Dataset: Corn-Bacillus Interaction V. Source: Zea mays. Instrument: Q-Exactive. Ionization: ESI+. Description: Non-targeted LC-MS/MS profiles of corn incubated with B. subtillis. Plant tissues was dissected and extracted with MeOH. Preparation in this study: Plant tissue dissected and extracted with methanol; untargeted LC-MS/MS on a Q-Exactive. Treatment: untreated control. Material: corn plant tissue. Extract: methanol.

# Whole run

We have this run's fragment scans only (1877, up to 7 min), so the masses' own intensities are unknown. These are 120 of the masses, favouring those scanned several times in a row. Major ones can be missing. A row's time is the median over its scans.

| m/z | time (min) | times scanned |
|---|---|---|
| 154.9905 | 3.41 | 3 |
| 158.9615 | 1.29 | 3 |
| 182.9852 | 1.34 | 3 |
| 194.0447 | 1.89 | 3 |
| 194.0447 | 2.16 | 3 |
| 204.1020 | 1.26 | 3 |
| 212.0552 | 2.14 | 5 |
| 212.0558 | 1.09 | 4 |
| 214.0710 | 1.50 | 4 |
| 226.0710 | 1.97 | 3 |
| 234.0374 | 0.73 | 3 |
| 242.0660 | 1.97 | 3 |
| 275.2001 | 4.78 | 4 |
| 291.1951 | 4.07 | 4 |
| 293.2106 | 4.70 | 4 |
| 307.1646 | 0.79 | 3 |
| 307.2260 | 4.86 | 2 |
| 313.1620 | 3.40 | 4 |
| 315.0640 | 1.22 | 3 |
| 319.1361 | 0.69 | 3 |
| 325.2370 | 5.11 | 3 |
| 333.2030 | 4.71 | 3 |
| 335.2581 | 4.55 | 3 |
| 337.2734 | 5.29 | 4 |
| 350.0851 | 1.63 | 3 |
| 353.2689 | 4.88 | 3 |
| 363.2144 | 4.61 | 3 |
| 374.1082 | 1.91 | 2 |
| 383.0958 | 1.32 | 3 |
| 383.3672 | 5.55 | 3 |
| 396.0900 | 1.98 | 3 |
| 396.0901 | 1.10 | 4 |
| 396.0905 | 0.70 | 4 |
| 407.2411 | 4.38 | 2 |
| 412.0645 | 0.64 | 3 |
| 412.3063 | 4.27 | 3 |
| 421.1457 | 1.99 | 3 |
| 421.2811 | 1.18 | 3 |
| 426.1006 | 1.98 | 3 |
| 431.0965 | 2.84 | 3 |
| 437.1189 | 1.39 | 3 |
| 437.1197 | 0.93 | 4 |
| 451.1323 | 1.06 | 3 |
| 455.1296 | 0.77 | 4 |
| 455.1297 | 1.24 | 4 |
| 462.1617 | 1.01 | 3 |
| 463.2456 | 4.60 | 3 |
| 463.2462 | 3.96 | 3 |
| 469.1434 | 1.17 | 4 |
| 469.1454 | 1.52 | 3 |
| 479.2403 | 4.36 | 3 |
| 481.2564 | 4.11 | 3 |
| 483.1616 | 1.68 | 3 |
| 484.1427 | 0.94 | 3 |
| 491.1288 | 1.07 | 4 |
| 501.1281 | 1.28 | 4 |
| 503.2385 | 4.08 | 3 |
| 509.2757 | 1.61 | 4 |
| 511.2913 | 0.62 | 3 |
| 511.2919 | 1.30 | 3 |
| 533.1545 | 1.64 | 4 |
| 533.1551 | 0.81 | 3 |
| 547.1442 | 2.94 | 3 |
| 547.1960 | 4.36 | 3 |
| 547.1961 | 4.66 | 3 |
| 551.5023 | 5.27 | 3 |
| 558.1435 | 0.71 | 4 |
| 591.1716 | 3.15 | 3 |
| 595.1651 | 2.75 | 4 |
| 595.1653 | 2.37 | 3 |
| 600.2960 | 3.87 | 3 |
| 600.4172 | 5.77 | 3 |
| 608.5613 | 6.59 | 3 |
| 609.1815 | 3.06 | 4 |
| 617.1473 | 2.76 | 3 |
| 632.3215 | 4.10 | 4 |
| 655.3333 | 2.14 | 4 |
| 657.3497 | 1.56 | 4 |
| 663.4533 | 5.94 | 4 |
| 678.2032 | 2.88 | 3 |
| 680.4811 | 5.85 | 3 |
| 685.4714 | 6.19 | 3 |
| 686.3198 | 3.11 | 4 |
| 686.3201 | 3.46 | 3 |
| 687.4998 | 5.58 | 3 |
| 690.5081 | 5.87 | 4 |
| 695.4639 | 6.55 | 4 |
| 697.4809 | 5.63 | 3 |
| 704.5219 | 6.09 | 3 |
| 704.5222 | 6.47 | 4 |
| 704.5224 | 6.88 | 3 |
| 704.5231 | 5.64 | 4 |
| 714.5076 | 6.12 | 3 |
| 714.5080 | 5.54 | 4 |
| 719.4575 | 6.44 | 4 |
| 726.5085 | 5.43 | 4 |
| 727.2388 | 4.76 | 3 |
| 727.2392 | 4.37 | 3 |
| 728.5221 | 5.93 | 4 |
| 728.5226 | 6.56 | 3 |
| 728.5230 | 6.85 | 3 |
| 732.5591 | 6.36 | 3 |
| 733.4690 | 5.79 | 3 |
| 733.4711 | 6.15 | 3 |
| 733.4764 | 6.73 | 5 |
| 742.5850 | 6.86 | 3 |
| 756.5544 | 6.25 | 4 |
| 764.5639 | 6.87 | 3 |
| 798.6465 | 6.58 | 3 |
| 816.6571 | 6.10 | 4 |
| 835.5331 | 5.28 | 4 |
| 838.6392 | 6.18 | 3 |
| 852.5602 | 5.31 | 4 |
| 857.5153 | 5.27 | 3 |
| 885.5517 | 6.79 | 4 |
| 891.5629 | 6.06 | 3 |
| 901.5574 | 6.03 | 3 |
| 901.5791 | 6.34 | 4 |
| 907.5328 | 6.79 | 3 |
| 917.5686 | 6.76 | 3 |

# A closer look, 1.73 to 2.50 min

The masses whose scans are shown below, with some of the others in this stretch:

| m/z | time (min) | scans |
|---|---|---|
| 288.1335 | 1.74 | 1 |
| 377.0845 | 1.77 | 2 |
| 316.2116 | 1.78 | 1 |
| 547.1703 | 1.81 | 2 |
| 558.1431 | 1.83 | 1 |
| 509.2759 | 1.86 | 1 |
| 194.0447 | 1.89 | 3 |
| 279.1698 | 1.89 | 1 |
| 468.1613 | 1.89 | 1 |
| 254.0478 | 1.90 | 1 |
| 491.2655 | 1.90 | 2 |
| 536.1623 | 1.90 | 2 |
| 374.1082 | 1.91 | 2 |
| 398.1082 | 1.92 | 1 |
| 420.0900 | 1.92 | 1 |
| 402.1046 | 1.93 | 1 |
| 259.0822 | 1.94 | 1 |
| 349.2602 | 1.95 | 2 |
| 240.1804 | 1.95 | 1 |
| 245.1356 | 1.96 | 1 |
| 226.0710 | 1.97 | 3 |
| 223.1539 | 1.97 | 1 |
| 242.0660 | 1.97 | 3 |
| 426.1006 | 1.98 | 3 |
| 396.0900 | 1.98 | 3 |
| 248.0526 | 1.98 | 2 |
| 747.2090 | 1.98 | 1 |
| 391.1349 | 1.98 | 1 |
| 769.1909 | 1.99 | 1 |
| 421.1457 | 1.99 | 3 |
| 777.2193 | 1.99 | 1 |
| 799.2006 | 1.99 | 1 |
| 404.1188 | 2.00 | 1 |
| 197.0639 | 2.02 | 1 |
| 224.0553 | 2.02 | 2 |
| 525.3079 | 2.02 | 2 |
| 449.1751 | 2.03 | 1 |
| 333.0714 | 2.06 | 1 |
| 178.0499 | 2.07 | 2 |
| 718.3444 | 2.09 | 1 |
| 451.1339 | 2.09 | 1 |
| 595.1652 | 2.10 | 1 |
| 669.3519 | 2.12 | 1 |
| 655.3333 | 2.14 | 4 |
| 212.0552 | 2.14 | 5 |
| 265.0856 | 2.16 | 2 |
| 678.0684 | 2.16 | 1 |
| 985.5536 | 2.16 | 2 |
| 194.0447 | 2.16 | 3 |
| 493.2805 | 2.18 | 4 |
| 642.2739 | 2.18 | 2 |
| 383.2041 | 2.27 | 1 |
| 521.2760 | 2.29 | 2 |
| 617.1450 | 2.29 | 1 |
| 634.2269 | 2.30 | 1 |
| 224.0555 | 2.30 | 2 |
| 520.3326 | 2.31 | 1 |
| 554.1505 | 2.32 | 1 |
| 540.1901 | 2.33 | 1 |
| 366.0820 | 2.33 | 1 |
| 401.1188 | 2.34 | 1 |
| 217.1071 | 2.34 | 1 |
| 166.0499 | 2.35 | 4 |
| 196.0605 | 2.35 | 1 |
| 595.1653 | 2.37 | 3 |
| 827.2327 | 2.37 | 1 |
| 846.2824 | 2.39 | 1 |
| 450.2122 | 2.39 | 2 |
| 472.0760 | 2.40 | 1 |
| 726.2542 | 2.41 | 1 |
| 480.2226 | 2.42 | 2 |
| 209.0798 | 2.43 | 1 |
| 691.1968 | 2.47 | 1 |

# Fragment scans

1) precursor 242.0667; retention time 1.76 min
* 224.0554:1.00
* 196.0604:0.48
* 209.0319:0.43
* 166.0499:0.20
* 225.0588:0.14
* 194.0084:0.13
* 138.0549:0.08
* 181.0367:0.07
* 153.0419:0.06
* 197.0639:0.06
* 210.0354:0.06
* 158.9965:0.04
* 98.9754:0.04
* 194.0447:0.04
Best ion formula, uncertain: C10H12NO6+. Confidence 0.68.
Annotated peaks: 224.0554 = C10H10NO5+; 209.0319 = C9H7NO5+•; 196.0604 = C9H10NO4+; 166.0499 = C8H8NO3+; 138.0549 = C7H8NO2+
Ranked candidates for C10H11NO6 [M+H]+: 2,4-Dihydroxy-7,8-dimethoxy-2H-1,4-benzoxazin-3(4H)-one, COc1ccc2c(c1OC)OC(O)C(=O)N2O (0.26); 6-amino-4,7-dimethoxy-1,3-benzodioxole-5-carboxylic acid, COc1c(N)c(C(=O)O)c(OC)c2c1OCO2 (0.09); 2,4-Dihydroxy-6,7-dimethoxy-2H-1,4-benzoxazin-3(4H)-one, COc1cc2c(cc1OC)N(O)C(=O)C(O)O2 (0.03); something else (0.62)

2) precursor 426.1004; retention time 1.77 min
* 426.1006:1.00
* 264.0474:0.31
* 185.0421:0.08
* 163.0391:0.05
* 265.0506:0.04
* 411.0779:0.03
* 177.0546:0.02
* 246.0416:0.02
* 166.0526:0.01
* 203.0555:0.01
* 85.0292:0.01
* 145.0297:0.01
C16H21NNaO11+; most likely C16H21NO11 as [M+Na]+. No structure assigned. Confidence 0.80.
Annotated peaks: 426.1006 = precursor; 264.0474 = C10H11NNaO6+; 185.0421 = C6H10NaO5+; 177.0546 = C10H9O3+; 163.0391 = C9H7O3+
Ranked candidates for C16H21NO11 [M+Na]+: COc1ccc2c(c1OC)OC(OC1OC(CO)C(O)C(O)C1O)C(=O)N2O (0.13); something else (0.87)

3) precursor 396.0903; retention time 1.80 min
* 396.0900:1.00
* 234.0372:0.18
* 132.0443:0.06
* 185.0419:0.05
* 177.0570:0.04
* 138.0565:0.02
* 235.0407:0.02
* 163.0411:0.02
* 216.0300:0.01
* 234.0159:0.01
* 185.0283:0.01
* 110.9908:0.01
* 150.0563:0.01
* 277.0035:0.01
Tentatively DIMBOA + O-Hex, COc1ccc2c(c1)OC(OC1OC(CO)C(O)C(O)C1O)C(=O)N2O or a related isomer (C15H19NO10, [M+Na]+). Confidence 0.68.
Annotated peaks: 396.0900 = precursor; 234.0372 = C9H9NNaO5+; 216.0300 = C11H6NO4+; 185.0419 = C6H10NaO5+; 185.0283 = C4H9O8+; 177.0570 = C13H7N+•; 132.0443 = C8H6NO+

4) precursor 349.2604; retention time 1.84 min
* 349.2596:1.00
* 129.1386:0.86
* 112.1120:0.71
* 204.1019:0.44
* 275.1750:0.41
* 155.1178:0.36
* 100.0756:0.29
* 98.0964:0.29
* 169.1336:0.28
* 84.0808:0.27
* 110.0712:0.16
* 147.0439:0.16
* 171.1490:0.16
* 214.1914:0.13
Best ion formula, uncertain: C19H33N4O2+. Possibly formed in the source. Confidence 0.70.
Annotated peaks: 349.2596 = precursor; 275.1750 = C16H23N2O2+; 214.1914 = C11H24N3O+; 204.1019 = C12H14NO2+; 171.1490 = C9H19N2O+; 169.1336 = C9H17N2O+; 155.1178 = C8H15N2O+; 147.0439 = C9H7O2+; 129.1386 = C7H17N2+; 112.1120 = C7H14N+; 110.0712 = C5H8N3+; 100.0756 = C5H10NO+; 98.0964 = C6H12N+; 84.0808 = C5H10N+

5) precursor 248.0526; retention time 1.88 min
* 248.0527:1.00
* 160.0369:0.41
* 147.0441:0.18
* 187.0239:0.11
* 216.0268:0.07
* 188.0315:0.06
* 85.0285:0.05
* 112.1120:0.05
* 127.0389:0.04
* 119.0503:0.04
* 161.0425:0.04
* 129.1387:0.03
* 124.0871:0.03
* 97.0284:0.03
C10H11NNaO5+; most likely C10H11NO5 as [M+Na]+. No structure assigned. This ion alone may not settle the call. Confidence 0.89.
Annotated peaks: 248.0527 = precursor; 216.0268 = C9H7NNaO4+; 188.0315 = C8H7NNaO3+; 187.0239 = C8H6NNaO3+•; 160.0369 = C7H7NNaO2+; 147.0441 = C9H7O2+; 127.0389 = C6H7O3+; 97.0284 = C5H5O2+; 85.0285 = C4H5O2+

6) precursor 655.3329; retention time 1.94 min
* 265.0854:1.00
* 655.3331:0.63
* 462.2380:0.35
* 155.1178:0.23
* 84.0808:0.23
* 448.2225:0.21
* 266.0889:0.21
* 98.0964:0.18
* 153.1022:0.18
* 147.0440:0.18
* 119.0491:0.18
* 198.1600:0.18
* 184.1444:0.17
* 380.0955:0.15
Best ion formula, uncertain: C34H47N4O9+. Confidence 0.56.
Annotated peaks: 655.3331 = precursor; 462.2380 = C27H32N3O4+; 448.2225 = C26H30N3O4+; 380.0955 = C15H16N4O8+•; 265.0854 = C17H13O3+; 198.1600 = C10H20N3O+; 184.1444 = C9H18N3O+; 155.1178 = C8H15N2O+; 153.1022 = C8H13N2O+; 147.0440 = C9H7O2+; 119.0491 = C8H7O+; 98.0964 = C6H12N+; 84.0808 = C5H10N+

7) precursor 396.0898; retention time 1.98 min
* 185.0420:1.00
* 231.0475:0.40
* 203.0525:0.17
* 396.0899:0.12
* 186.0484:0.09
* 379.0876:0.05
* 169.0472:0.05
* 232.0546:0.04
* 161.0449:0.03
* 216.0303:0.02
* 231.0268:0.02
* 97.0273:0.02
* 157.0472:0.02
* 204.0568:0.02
Likely DIMBOA + O-Hex, COc1ccc2c(c1)OC(OC1OC(CO)C(O)C(O)C1O)C(=O)N2O or a close isomer (C15H19NO10, [M+Na]+). Confidence 0.86.
Annotated peaks: 396.0899 = precursor; 231.0475 = C7H12NaO7+; 203.0525 = C6H12NaO6+; 185.0420 = C6H10NaO5+; 169.0472 = C6H10NaO4+

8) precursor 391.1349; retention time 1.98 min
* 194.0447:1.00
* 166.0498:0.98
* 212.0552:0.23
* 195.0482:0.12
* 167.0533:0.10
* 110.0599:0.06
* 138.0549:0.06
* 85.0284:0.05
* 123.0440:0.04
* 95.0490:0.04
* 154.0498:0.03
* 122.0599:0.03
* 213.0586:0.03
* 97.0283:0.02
Appears at about the same time as scan 7, and the two masses fit one molecule, C15H19NO10, as [M+Na]+ there and [M+NH4]+ here. DIMBOA + O-Hex, COc1ccc2c(c1)OC(OC1OC(CO)C(O)C(O)C1O)C(=O)N2O or a close isomer (C15H19NO10, [M+NH4]+). Confidence 0.90.
Annotated peaks: 212.0552 = C9H10NO5+; 194.0447 = C9H8NO4+; 166.0498 = C8H8NO3+; 138.0549 = C7H8NO2+; 123.0440 = C7H7O2+; 110.0599 = C6H8NO+; 85.0284 = C4H5O2+

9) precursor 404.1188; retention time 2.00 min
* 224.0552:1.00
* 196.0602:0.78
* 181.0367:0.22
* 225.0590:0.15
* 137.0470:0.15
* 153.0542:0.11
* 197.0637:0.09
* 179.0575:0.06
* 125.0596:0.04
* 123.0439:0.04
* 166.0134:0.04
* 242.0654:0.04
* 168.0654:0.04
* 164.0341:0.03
This mass peaks at the same time as that of scan 2, and the two masses fit one molecule, C16H21NO11, as [M+Na]+ there and [M+H]+ here. Tentatively COc1ccc2c(c1OC)OC(OC1OC(CO)C(O)C(O)C1O)C(=O)N2O or a related isomer (C16H21NO11, [M+H]+). Confidence 0.58.
Annotated peaks: 224.0552 = C10H10NO5+; 196.0602 = C9H10NO4+; 181.0367 = C8H7NO4+•; 153.0542 = C8H9O3+; 137.0470 = C7H7NO2+•

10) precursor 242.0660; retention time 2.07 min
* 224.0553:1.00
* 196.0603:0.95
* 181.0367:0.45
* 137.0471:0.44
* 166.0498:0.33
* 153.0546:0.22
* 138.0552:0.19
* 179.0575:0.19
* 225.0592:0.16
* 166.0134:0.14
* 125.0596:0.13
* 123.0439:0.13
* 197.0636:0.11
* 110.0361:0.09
Ion formula C10H12NO6+; adduct and structure open. Confidence 1.00.
Annotated peaks: 224.0553 = C10H10NO5+; 196.0603 = C9H10NO4+; 181.0367 = C8H7NO4+•; 179.0575 = C9H9NO3+•; 166.0498 = C8H8NO3+; 166.0134 = C7H4NO4+; 153.0546 = C8H9O3+; 138.0552 = C7H8NO2+; 137.0471 = C7H7NO2+•; 125.0596 = C7H9O2+; 123.0439 = C7H7O2+

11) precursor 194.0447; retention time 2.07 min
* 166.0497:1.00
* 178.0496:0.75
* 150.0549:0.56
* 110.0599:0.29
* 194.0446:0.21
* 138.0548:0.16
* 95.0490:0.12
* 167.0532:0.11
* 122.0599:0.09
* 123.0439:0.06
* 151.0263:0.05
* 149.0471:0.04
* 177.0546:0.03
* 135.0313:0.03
Ion formula C9H8NO4+; adduct and structure open. Confidence 1.00.
Annotated peaks: 194.0446 = precursor; 166.0497 = C8H8NO3+; 150.0549 = C8H8NO2+; 138.0548 = C7H8NO2+; 123.0439 = C7H7O2+; 122.0599 = C7H8NO+; 110.0599 = C6H8NO+; 95.0490 = C6H7O+

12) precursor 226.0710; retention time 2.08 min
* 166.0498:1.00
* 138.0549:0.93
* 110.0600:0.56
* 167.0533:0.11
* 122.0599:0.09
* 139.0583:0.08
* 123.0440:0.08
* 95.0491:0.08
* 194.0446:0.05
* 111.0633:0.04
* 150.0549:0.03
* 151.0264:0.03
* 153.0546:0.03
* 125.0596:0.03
Appears at about the same time as scan 5, and together they fit one molecule, C10H11NO5, as [M+Na]+ there and [M+H]+ here. C10H11NO5, [M+H]+: HDMBOA or an isomer (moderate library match). c1c(OC)ccc2c1OC(O)C(=O)N2OC. (Organoheterocyclic compounds > Benzoxazines).
Annotated peaks: 166.0498 = C8H8NO3+; 150.0549 = C8H8NO2+; 138.0549 = C7H8NO2+; 122.0599 = C7H8NO+; 110.0600 = C6H8NO+

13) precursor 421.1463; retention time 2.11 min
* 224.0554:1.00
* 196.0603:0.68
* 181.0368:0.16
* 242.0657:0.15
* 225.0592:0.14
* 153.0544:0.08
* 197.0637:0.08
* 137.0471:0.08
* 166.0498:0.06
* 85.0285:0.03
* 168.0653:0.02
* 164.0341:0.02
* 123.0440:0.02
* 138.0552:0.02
Elutes with scan 9, and together they fit one molecule, C16H21NO11, as [M+H]+ there and [M+NH4]+ here. Likely COc1ccc2c(c1OC)OC(OC1OC(CO)C(O)C(O)C1O)C(=O)N2O or a close isomer (C16H21NO11, [M+NH4]+). Confidence 0.72. Class: Organooxygen compounds.
Annotated peaks: 242.0657 = C10H12NO6+; 224.0554 = C10H10NO5+; 196.0603 = C9H10NO4+; 181.0368 = C8H7NO4+•; 166.0498 = C8H8NO3+; 153.0544 = C8H9O3+

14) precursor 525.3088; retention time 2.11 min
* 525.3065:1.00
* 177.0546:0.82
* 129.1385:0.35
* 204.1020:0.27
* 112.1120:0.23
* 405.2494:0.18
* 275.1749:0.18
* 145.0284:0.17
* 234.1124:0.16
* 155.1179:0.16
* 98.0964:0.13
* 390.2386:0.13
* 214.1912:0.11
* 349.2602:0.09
C29H41N4O5+; most likely C29H40N4O5 as [M+H]+. No structure assigned. Confidence 0.97.
Annotated peaks: 525.3065 = precursor; 405.2494 = C21H33N4O4+; 390.2386 = C21H32N3O4+; 349.2602 = C19H33N4O2+; 275.1749 = C16H23N2O2+; 234.1124 = C13H16NO3+; 214.1912 = C11H24N3O+; 204.1020 = C12H14NO2+; 177.0546 = C10H9O3+; 155.1179 = C8H15N2O+; 145.0284 = C9H5O2+; 129.1385 = C7H17N2+; 112.1120 = C7H14N+; 98.0964 = C6H12N+
Ranked candidates for C29H40N4O5 [M+H]+: COc1cc(C=CC(=O)N(CCCNCCCCNCCCN)C(=O)C=Cc2ccc(O)cc2)ccc1O (0.16); COc1cc(C=CC(=O)N2CCCCNCCCNC(c3ccc(O)cc3)CC(=O)NCCC2)ccc1O (in silico) (0.09); something else (0.75)

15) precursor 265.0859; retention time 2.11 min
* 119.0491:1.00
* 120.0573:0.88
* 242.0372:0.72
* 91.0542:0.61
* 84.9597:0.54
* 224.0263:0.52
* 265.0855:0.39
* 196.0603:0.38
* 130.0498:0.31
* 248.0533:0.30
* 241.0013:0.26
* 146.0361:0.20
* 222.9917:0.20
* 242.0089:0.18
Ion formula C17H13O3+; adduct and structure open. A better scan would help confirm this. Much of the strong signal is not assigned to this ion.

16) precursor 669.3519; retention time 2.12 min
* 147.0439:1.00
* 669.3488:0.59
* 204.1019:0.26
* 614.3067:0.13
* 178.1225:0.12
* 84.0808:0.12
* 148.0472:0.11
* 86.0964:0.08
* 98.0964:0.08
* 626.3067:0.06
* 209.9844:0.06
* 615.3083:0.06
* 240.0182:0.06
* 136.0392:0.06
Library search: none. No formula scored well. Low-mass fragments fit 98.0964 C6H12N+, 86.0964 C5H12N+, 84.0808 C5H10N+.

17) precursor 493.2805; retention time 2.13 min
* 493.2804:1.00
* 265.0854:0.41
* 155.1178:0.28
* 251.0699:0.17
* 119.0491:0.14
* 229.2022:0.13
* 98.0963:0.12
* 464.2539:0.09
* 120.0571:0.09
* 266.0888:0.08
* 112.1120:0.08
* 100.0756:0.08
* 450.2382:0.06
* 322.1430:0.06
Ion formula C28H37N4O4+; adduct and structure open. Confidence 0.96. Class: 2-arylbenzofuran flavonoids. Possibly formed in the source.
Annotated peaks: 493.2804 = precursor; 464.2539 = C27H34N3O4+; 450.2382 = C26H32N3O4+; 322.1430 = C20H20NO3+; 265.0854 = C17H13O3+; 251.0699 = C16H11O3+; 229.2022 = C11H25N4O+; 155.1178 = C8H15N2O+; 120.0571 = C8H8O+•; 119.0491 = C8H7O+; 112.1120 = C7H14N+; 100.0756 = C5H10NO+; 98.0963 = C6H12N+

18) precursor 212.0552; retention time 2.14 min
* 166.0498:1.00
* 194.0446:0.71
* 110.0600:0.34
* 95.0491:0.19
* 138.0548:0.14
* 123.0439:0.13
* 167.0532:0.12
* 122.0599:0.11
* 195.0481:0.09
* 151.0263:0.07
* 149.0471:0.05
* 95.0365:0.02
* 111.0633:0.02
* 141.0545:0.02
Likely DIMBOA, COc1ccc2c(c1)OC(O)C(=O)N2O (C9H9NO5, [M+H]+). Confidence 0.80. Class: Benzoxazines.
Annotated peaks: 194.0446 = C9H8NO4+; 166.0498 = C8H8NO3+; 138.0548 = C7H8NO2+; 123.0439 = C7H7O2+; 122.0599 = C7H8NO+; 110.0600 = C6H8NO+; 95.0491 = C6H7O+
Ranked candidates for C9H9NO5 [M+H]+: DIMBOA, COc1ccc2c(c1)OC(O)C(=O)N2O (0.80); something else (0.20)

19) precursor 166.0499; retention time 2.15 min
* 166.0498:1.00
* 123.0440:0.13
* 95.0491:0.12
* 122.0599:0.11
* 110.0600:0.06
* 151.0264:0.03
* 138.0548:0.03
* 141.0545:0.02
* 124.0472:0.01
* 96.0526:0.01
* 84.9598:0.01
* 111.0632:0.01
Formula C8H7NO3, ion [M+H]+. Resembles Coixol (COc1ccc2[nH]c(=O)oc2c1) but not peak for peak; possibly an isomer. Class: Benzoxazoles.
Annotated peaks: 166.0498 = precursor; 151.0264 = C7H5NO3+•; 138.0548 = C7H8NO2+; 123.0440 = C7H7O2+; 122.0599 = C7H8NO+; 110.0600 = C6H8NO+; 95.0491 = C6H7O+

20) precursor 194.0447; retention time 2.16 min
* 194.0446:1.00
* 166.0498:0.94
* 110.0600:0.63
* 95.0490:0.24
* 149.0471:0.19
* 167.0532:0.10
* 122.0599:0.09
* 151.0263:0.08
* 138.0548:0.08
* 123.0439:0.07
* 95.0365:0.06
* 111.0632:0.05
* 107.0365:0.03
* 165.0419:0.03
Elutes with scan 18, and the two masses fit one molecule, C9H9NO5, as [M+H]+ there and [M+H-H2O]+ here. The ion is then C9H8NO4+.
Annotated peaks: 194.0446 = precursor; 166.0498 = C8H8NO3+; 149.0471 = C8H7NO2+•; 138.0548 = C7H8NO2+; 123.0439 = C7H7O2+; 122.0599 = C7H8NO+; 110.0600 = C6H8NO+; 95.0490 = C6H7O+

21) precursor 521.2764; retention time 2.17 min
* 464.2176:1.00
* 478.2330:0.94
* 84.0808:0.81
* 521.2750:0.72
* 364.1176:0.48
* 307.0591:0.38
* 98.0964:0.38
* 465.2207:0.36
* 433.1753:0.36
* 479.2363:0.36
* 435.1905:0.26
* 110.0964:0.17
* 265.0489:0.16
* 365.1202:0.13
C29H37N4O5+; most likely C29H36N4O5 as [M+H]+. No structure assigned. Confidence 0.93.
Annotated peaks: 521.2750 = precursor; 478.2330 = C27H32N3O5+; 464.2176 = C26H30N3O5+; 435.1905 = C25H27N2O5+; 433.1753 = C25H25N2O5+; 364.1176 = C21H18NO5+; 307.0591 = C18H11O5+; 265.0489 = C16H9O4+; 110.0964 = C7H12N+; 98.0964 = C6H12N+; 84.0808 = C5H10N+

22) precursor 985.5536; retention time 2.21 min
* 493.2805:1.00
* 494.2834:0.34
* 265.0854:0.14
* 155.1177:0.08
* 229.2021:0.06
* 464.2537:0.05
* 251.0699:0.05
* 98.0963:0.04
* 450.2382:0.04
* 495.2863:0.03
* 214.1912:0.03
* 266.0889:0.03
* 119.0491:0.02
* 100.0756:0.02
Best ion formula, uncertain: C56H73N8O8+. Confidence 0.62.
Annotated peaks: 251.0699 = C16H11O3+; 229.2021 = C11H25N4O+; 155.1177 = C8H15N2O+; 98.0963 = C6H12N+

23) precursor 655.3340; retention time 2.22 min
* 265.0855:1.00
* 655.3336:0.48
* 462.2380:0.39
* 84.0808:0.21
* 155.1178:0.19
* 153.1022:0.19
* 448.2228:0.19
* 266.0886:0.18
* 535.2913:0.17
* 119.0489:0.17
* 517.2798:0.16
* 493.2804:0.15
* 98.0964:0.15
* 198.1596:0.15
Best ion formula, uncertain: C34H47N4O9+. Confidence 0.56.
Annotated peaks: 655.3336 = precursor; 493.2804 = C28H37N4O4+; 462.2380 = C27H32N3O4+; 448.2228 = C26H30N3O4+; 265.0855 = C17H13O3+; 198.1596 = C10H20N3O+; 155.1178 = C8H15N2O+; 153.1022 = C8H13N2O+; 119.0489 = C8H7O+; 98.0964 = C6H12N+; 84.0808 = C5H10N+

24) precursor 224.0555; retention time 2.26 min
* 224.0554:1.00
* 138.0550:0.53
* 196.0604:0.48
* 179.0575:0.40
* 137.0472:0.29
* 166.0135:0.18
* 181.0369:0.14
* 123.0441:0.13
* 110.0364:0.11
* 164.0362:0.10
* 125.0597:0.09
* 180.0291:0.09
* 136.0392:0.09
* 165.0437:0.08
Best ion formula, uncertain: C10H10NO5+. Confidence 0.81.
Annotated peaks: 224.0554 = precursor; 196.0604 = C9H10NO4+; 181.0369 = C8H7NO4+•; 180.0291 = C8H6NO4+; 179.0575 = C9H9NO3+•; 166.0135 = C7H4NO4+; 138.0550 = C7H8NO2+; 137.0472 = C7H7NO2+•; 136.0392 = C7H6NO2+; 125.0597 = C7H9O2+; 123.0441 = C7H7O2+; 110.0364 = C6H6O2+•

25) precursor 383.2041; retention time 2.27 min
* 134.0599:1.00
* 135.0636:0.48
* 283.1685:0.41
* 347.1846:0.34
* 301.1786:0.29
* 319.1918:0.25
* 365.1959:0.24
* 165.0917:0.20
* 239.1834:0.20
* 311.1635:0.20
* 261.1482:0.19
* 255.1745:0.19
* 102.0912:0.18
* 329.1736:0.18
C20H31O7+; most likely C20H30O7 as [M+H]+. No structure assigned. Confidence 0.78.
Annotated peaks: 365.1959 = C20H29O6+; 347.1846 = C20H27O5+; 329.1736 = C20H25O4+; 319.1918 = C19H27O4+; 311.1635 = C20H23O3+; 301.1786 = C19H25O3+; 283.1685 = C19H23O2+; 261.1482 = C16H21O3+; 255.1745 = C18H23O+; 165.0917 = C10H13O2+

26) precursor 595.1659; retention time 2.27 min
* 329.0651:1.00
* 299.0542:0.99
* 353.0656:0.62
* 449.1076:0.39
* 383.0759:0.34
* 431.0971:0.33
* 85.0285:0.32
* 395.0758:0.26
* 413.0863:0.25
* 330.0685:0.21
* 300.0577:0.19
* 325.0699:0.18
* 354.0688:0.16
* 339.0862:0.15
Ion formula C27H31O15+; adduct and structure open. Confidence 1.00.
Annotated peaks: 449.1076 = C21H21O11+; 431.0971 = C21H19O10+; 413.0863 = C21H17O9+; 383.0759 = C20H15O8+; 353.0656 = C19H13O7+; 339.0862 = C19H15O6+; 329.0651 = C17H13O7+; 325.0699 = C18H13O6+; 299.0542 = C16H11O6+; 85.0285 = C4H5O2+

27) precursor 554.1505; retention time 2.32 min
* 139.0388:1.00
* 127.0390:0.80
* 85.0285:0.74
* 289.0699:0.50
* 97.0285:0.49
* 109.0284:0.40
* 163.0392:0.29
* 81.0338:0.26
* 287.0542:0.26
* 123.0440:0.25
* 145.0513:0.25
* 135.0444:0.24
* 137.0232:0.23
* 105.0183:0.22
Ion formula C24H28NO14+; adduct and structure open. Confidence 1.00.
Annotated peaks: 289.0699 = C15H13O6+; 287.0542 = C15H11O6+; 163.0392 = C9H7O3+; 139.0388 = C7H7O3+; 137.0232 = C7H5O3+; 135.0444 = C8H7O2+; 127.0390 = C6H7O3+; 123.0440 = C7H7O2+; 109.0284 = C6H5O2+; 105.0183 = C3H5O4+; 97.0285 = C5H5O2+; 85.0285 = C4H5O2+; 81.0338 = C5H5O+

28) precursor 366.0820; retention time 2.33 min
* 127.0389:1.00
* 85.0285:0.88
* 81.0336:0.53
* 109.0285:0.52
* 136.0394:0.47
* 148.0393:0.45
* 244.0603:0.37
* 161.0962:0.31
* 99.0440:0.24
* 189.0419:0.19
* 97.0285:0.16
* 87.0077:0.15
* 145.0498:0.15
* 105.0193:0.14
Ion formula C16H16NO9+; adduct and structure open. This ion alone may not settle the call. Confidence 0.91.
Annotated peaks: 244.0603 = C13H10NO4+; 189.0419 = C10H7NO3+•; 161.0962 = C11H13O+; 148.0393 = C8H6NO2+; 145.0498 = C6H9O4+; 136.0394 = C7H6NO2+; 127.0389 = C6H7O3+; 109.0285 = C6H5O2+; 99.0440 = C5H7O2+; 97.0285 = C5H5O2+; 87.0077 = C3H3O3+; 85.0285 = C4H5O2+; 81.0336 = C5H5O+

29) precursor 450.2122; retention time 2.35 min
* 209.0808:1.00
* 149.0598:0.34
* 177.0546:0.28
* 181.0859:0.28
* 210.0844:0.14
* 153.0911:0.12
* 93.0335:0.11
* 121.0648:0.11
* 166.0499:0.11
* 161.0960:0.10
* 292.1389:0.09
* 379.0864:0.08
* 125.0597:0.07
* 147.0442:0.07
C23H32NO8+; most likely C23H28O8 as [M+NH4]+. No structure assigned. Confidence 0.94.
Annotated peaks: 292.1389 = C12H22NO7+; 209.0808 = C11H13O4+; 181.0859 = C10H13O3+; 177.0546 = C10H9O3+; 166.0499 = C8H8NO3+; 161.0960 = C11H13O+; 153.0911 = C9H13O2+; 149.0598 = C9H9O2+; 147.0442 = C9H7O2+; 125.0597 = C7H9O2+; 121.0648 = C8H9O+; 93.0335 = C6H5O+

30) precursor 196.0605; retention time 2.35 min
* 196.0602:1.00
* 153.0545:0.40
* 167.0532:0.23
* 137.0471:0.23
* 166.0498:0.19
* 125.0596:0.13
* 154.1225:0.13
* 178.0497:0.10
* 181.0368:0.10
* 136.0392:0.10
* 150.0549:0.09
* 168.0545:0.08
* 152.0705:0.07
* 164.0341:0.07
Ion formula C9H10NO4+; adduct and structure open. Confidence 1.00.
Annotated peaks: 196.0602 = precursor; 181.0368 = C8H7NO4+•; 178.0497 = C9H8NO3+; 166.0498 = C8H8NO3+; 164.0341 = C8H6NO3+; 153.0545 = C8H9O3+; 152.0705 = C8H10NO2+; 150.0549 = C8H8NO2+; 137.0471 = C7H7NO2+•; 136.0392 = C7H6NO2+; 125.0596 = C7H9O2+

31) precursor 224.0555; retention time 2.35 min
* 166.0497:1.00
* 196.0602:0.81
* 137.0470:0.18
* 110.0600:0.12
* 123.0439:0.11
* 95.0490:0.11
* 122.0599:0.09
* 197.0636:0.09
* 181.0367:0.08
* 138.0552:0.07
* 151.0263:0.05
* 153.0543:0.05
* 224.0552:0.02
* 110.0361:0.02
Ion formula C10H10NO5+; adduct and structure open. Confidence 0.99.
Annotated peaks: 224.0552 = precursor; 196.0602 = C9H10NO4+; 166.0497 = C8H8NO3+; 153.0543 = C8H9O3+; 138.0552 = C7H8NO2+; 137.0470 = C7H7NO2+•; 123.0439 = C7H7O2+; 122.0599 = C7H8NO+; 110.0600 = C6H8NO+; 95.0490 = C6H7O+

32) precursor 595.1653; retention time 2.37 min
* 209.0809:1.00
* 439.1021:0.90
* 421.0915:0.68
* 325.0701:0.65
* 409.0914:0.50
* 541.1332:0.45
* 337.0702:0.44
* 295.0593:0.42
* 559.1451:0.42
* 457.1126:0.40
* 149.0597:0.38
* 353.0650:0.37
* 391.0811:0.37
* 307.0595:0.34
Ion formula C27H31O15+; adduct and structure open. Confidence 1.00.
Annotated peaks: 559.1451 = C27H27O13+; 541.1332 = C27H25O12+; 457.1126 = C23H21O10+; 353.0650 = C19H13O7+; 337.0702 = C19H13O6+; 325.0701 = C18H13O6+; 307.0595 = C18H11O5+; 295.0593 = C17H11O5+; 209.0809 = C11H13O4+; 149.0597 = C9H9O2+

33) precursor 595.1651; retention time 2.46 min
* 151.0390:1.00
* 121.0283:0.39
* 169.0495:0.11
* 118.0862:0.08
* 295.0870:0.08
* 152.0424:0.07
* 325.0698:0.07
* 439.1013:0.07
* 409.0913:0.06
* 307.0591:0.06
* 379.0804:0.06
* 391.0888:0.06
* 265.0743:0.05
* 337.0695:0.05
Ion formula C27H31O15+; adduct and structure open. Confidence 1.00.
Annotated peaks: 391.0888 = C15H19O12+; 337.0695 = C19H13O6+; 325.0698 = C18H13O6+; 307.0591 = C18H11O5+; 169.0495 = C8H9O4+; 151.0390 = C8H7O3+; 121.0283 = C7H5O2+

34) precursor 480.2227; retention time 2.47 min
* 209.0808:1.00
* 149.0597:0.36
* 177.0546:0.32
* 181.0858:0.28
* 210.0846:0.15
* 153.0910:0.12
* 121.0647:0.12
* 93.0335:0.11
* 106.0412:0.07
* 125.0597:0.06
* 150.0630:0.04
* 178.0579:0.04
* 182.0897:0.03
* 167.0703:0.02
C24H34NO9+; most likely C24H30O9 as [M+NH4]+. No structure assigned. Confidence 0.96.
Annotated peaks: 209.0808 = C11H13O4+; 181.0858 = C10H13O3+; 177.0546 = C10H9O3+; 153.0910 = C9H13O2+; 149.0597 = C9H9O2+; 125.0597 = C7H9O2+; 121.0647 = C8H9O+; 93.0335 = C6H5O+

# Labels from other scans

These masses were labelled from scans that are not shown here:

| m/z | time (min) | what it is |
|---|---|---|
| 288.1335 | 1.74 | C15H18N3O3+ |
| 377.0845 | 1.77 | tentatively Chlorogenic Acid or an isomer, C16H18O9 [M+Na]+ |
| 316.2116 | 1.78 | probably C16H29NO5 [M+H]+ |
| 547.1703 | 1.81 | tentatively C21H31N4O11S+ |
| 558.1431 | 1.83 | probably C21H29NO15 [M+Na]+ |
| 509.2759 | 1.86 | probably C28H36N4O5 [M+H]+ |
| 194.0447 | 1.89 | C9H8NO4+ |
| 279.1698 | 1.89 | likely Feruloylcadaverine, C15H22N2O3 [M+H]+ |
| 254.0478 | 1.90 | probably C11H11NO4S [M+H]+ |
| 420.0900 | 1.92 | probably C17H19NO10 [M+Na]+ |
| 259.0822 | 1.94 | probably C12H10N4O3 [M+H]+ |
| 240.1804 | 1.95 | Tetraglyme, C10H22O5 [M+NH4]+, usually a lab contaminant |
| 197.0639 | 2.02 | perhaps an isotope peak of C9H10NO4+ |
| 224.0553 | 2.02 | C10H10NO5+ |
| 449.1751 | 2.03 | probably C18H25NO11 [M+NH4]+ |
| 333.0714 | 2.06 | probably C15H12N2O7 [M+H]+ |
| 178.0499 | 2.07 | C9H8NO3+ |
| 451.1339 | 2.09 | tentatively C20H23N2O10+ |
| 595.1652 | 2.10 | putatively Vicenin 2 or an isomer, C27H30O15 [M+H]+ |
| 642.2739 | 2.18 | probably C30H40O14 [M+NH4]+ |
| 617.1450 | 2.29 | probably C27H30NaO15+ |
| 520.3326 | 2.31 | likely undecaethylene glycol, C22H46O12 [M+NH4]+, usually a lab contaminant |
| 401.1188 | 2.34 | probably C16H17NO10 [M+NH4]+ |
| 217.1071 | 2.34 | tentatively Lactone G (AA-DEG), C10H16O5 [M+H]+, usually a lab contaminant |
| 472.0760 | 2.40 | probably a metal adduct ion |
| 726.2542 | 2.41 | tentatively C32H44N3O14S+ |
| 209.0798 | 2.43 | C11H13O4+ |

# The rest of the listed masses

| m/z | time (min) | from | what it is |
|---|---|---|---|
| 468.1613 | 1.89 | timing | probably [2M+NH4]+ of the molecule that gives 226.0710 (tentatively HDMBOA or an isomer) |
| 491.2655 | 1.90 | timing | probably [M+H-H2O]+ of the molecule that gives 509.2759 (C28H36N4O5) |
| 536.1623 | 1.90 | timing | probably [M+H]+ of the molecule that gives 558.1431 (C21H29NO15) |
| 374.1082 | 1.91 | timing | probably [M+H]+ of the molecule that gives 391.1349 (DIMBOA + O-Hex or an isomer) |
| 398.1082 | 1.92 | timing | probably [M+H]+ of the molecule that gives 420.0900 (C17H19NO10) |
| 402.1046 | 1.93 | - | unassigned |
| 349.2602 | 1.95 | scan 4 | tentatively C19H33N4O2+ |
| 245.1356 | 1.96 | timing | probably [M+Na]+ of the molecule that gives 240.1804 (Tetraglyme), usually a lab contaminant |
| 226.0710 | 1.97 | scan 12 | tentatively HDMBOA or an isomer, C10H11NO5 [M+H]+ |
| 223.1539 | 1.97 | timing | probably [M+H]+ of the molecule that gives 240.1804 (Tetraglyme), usually a lab contaminant |
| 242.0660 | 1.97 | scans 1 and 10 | tentatively C10H12NO6+ |
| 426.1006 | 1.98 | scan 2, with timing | probably [M+Na]+ of the molecule that gives 421.1457 (C16H21NO11) |
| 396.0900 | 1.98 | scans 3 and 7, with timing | probably [M+Na]+ of the molecule that gives 391.1349 (DIMBOA + O-Hex or an isomer) |
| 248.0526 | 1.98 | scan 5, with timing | probably [M+Na]+ of the molecule that gives 226.0710 (tentatively HDMBOA or an isomer) |
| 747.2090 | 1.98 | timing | probably [2M+H]+ of the molecule that gives 391.1349 (DIMBOA + O-Hex or an isomer) |
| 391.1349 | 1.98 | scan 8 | DIMBOA + O-Hex or an isomer, C15H19NO10 [M+NH4]+ |
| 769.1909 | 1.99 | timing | probably [2M+Na]+ of the molecule that gives 391.1349 (DIMBOA + O-Hex or an isomer) |
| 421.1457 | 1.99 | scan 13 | likely COc1ccc2c(c1OC)OC(OC1OC(CO)C(O)C(O)C1O)C(=O)N2O or an isomer, C16H21NO11 [M+NH4]+ |
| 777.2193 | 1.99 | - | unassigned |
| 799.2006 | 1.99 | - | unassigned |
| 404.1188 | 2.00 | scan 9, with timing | probably [M+H]+ of the molecule that gives 421.1457 (C16H21NO11) |
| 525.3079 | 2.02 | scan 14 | probably C29H40N4O5 [M+H]+ |
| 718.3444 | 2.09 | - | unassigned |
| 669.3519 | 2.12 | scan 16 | unassigned |
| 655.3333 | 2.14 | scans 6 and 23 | tentatively C34H47N4O9+ |
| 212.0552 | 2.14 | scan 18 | likely DIMBOA, C9H9NO5 [M+H]+ |
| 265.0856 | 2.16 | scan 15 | probably C17H13O3+ (the spectrum may be mixed) |
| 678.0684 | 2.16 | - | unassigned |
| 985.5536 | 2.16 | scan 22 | tentatively C56H73N8O8+ |
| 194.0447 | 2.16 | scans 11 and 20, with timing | probably [M+H-H2O]+ of the molecule that gives 212.0552 (likely DIMBOA) |
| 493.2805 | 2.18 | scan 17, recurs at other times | C28H37N4O4+ (perhaps background, or a peak's tail) |
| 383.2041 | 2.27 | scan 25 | probably C20H30O7 [M+H]+ |
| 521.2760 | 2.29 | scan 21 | probably C29H36N4O5 [M+H]+ |
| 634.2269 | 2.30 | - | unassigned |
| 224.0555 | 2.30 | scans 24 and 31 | tentatively C10H10NO5+ |
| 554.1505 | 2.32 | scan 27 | C24H28NO14+ |
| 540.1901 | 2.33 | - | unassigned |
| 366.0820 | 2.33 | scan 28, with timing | probably [M+H-H2O]+ of the molecule that gives 401.1188 (C16H17NO10) |
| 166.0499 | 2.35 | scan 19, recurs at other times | tentatively Coixol or an isomer, C8H7NO3 [M+H]+ (perhaps background, or a peak's tail) |
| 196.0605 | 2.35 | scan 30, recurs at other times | C9H10NO4+ (perhaps background, or a peak's tail) |
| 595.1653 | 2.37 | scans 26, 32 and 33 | C27H31O15+ |
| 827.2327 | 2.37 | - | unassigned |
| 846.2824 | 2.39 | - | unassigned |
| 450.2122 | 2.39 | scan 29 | probably C23H28O8 [M+NH4]+ |
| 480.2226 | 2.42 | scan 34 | probably C24H30O9 [M+NH4]+ |
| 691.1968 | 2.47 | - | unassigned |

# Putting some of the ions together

- At 1.83 min, 2 masses probably come from one molecule, C21H29NO15: 558.1431 [M+Na]+ and 536.1623 [M+H]+.
- At 1.86 min, 2 masses probably come from one molecule, C28H36N4O5: 509.2759 [M+H]+ and 491.2655 [M+H-H2O]+.
- At 1.92 min, 2 masses probably come from one molecule, C17H19NO10: 420.0900 [M+Na]+ and 398.1082 [M+H]+.
- At 1.95 min, 3 masses probably come from one molecule, Tetraglyme (C10H22O5), usually a lab contaminant: 240.1804 [M+NH4]+, 223.1539 [M+H]+ and 245.1356 [M+Na]+.
- At 1.97 min, 3 masses probably come from one molecule, tentatively HDMBOA or an isomer (C10H11NO5): 226.0710 [M+H]+, 248.0526 [M+Na]+ and 468.1613 [2M+NH4]+.
- At 1.98 min, 5 masses probably come from one molecule, DIMBOA + O-Hex or an isomer (C15H19NO10): 391.1349 [M+NH4]+, 374.1082 [M+H]+, 396.0900 [M+Na]+, 747.2090 [2M+H]+ and 769.1909 [2M+Na]+.
- At 1.99 min, 3 masses probably come from one molecule, likely COc1ccc2c(c1OC)OC(OC1OC(CO)C(O)C(O)C1O)C(=O)N2O or an isomer (C16H21NO11): 421.1457 [M+NH4]+, 404.1188 [M+H]+ and 426.1006 [M+Na]+.
- At 2.14 min, 2 masses probably come from one molecule, likely DIMBOA (C9H9NO5): 212.0552 [M+H]+ and 194.0447 [M+H-H2O]+.
- At 2.34 min, 2 masses probably come from one molecule, C16H17NO10: 401.1188 [M+NH4]+ and 366.0820 [M+H-H2O]+.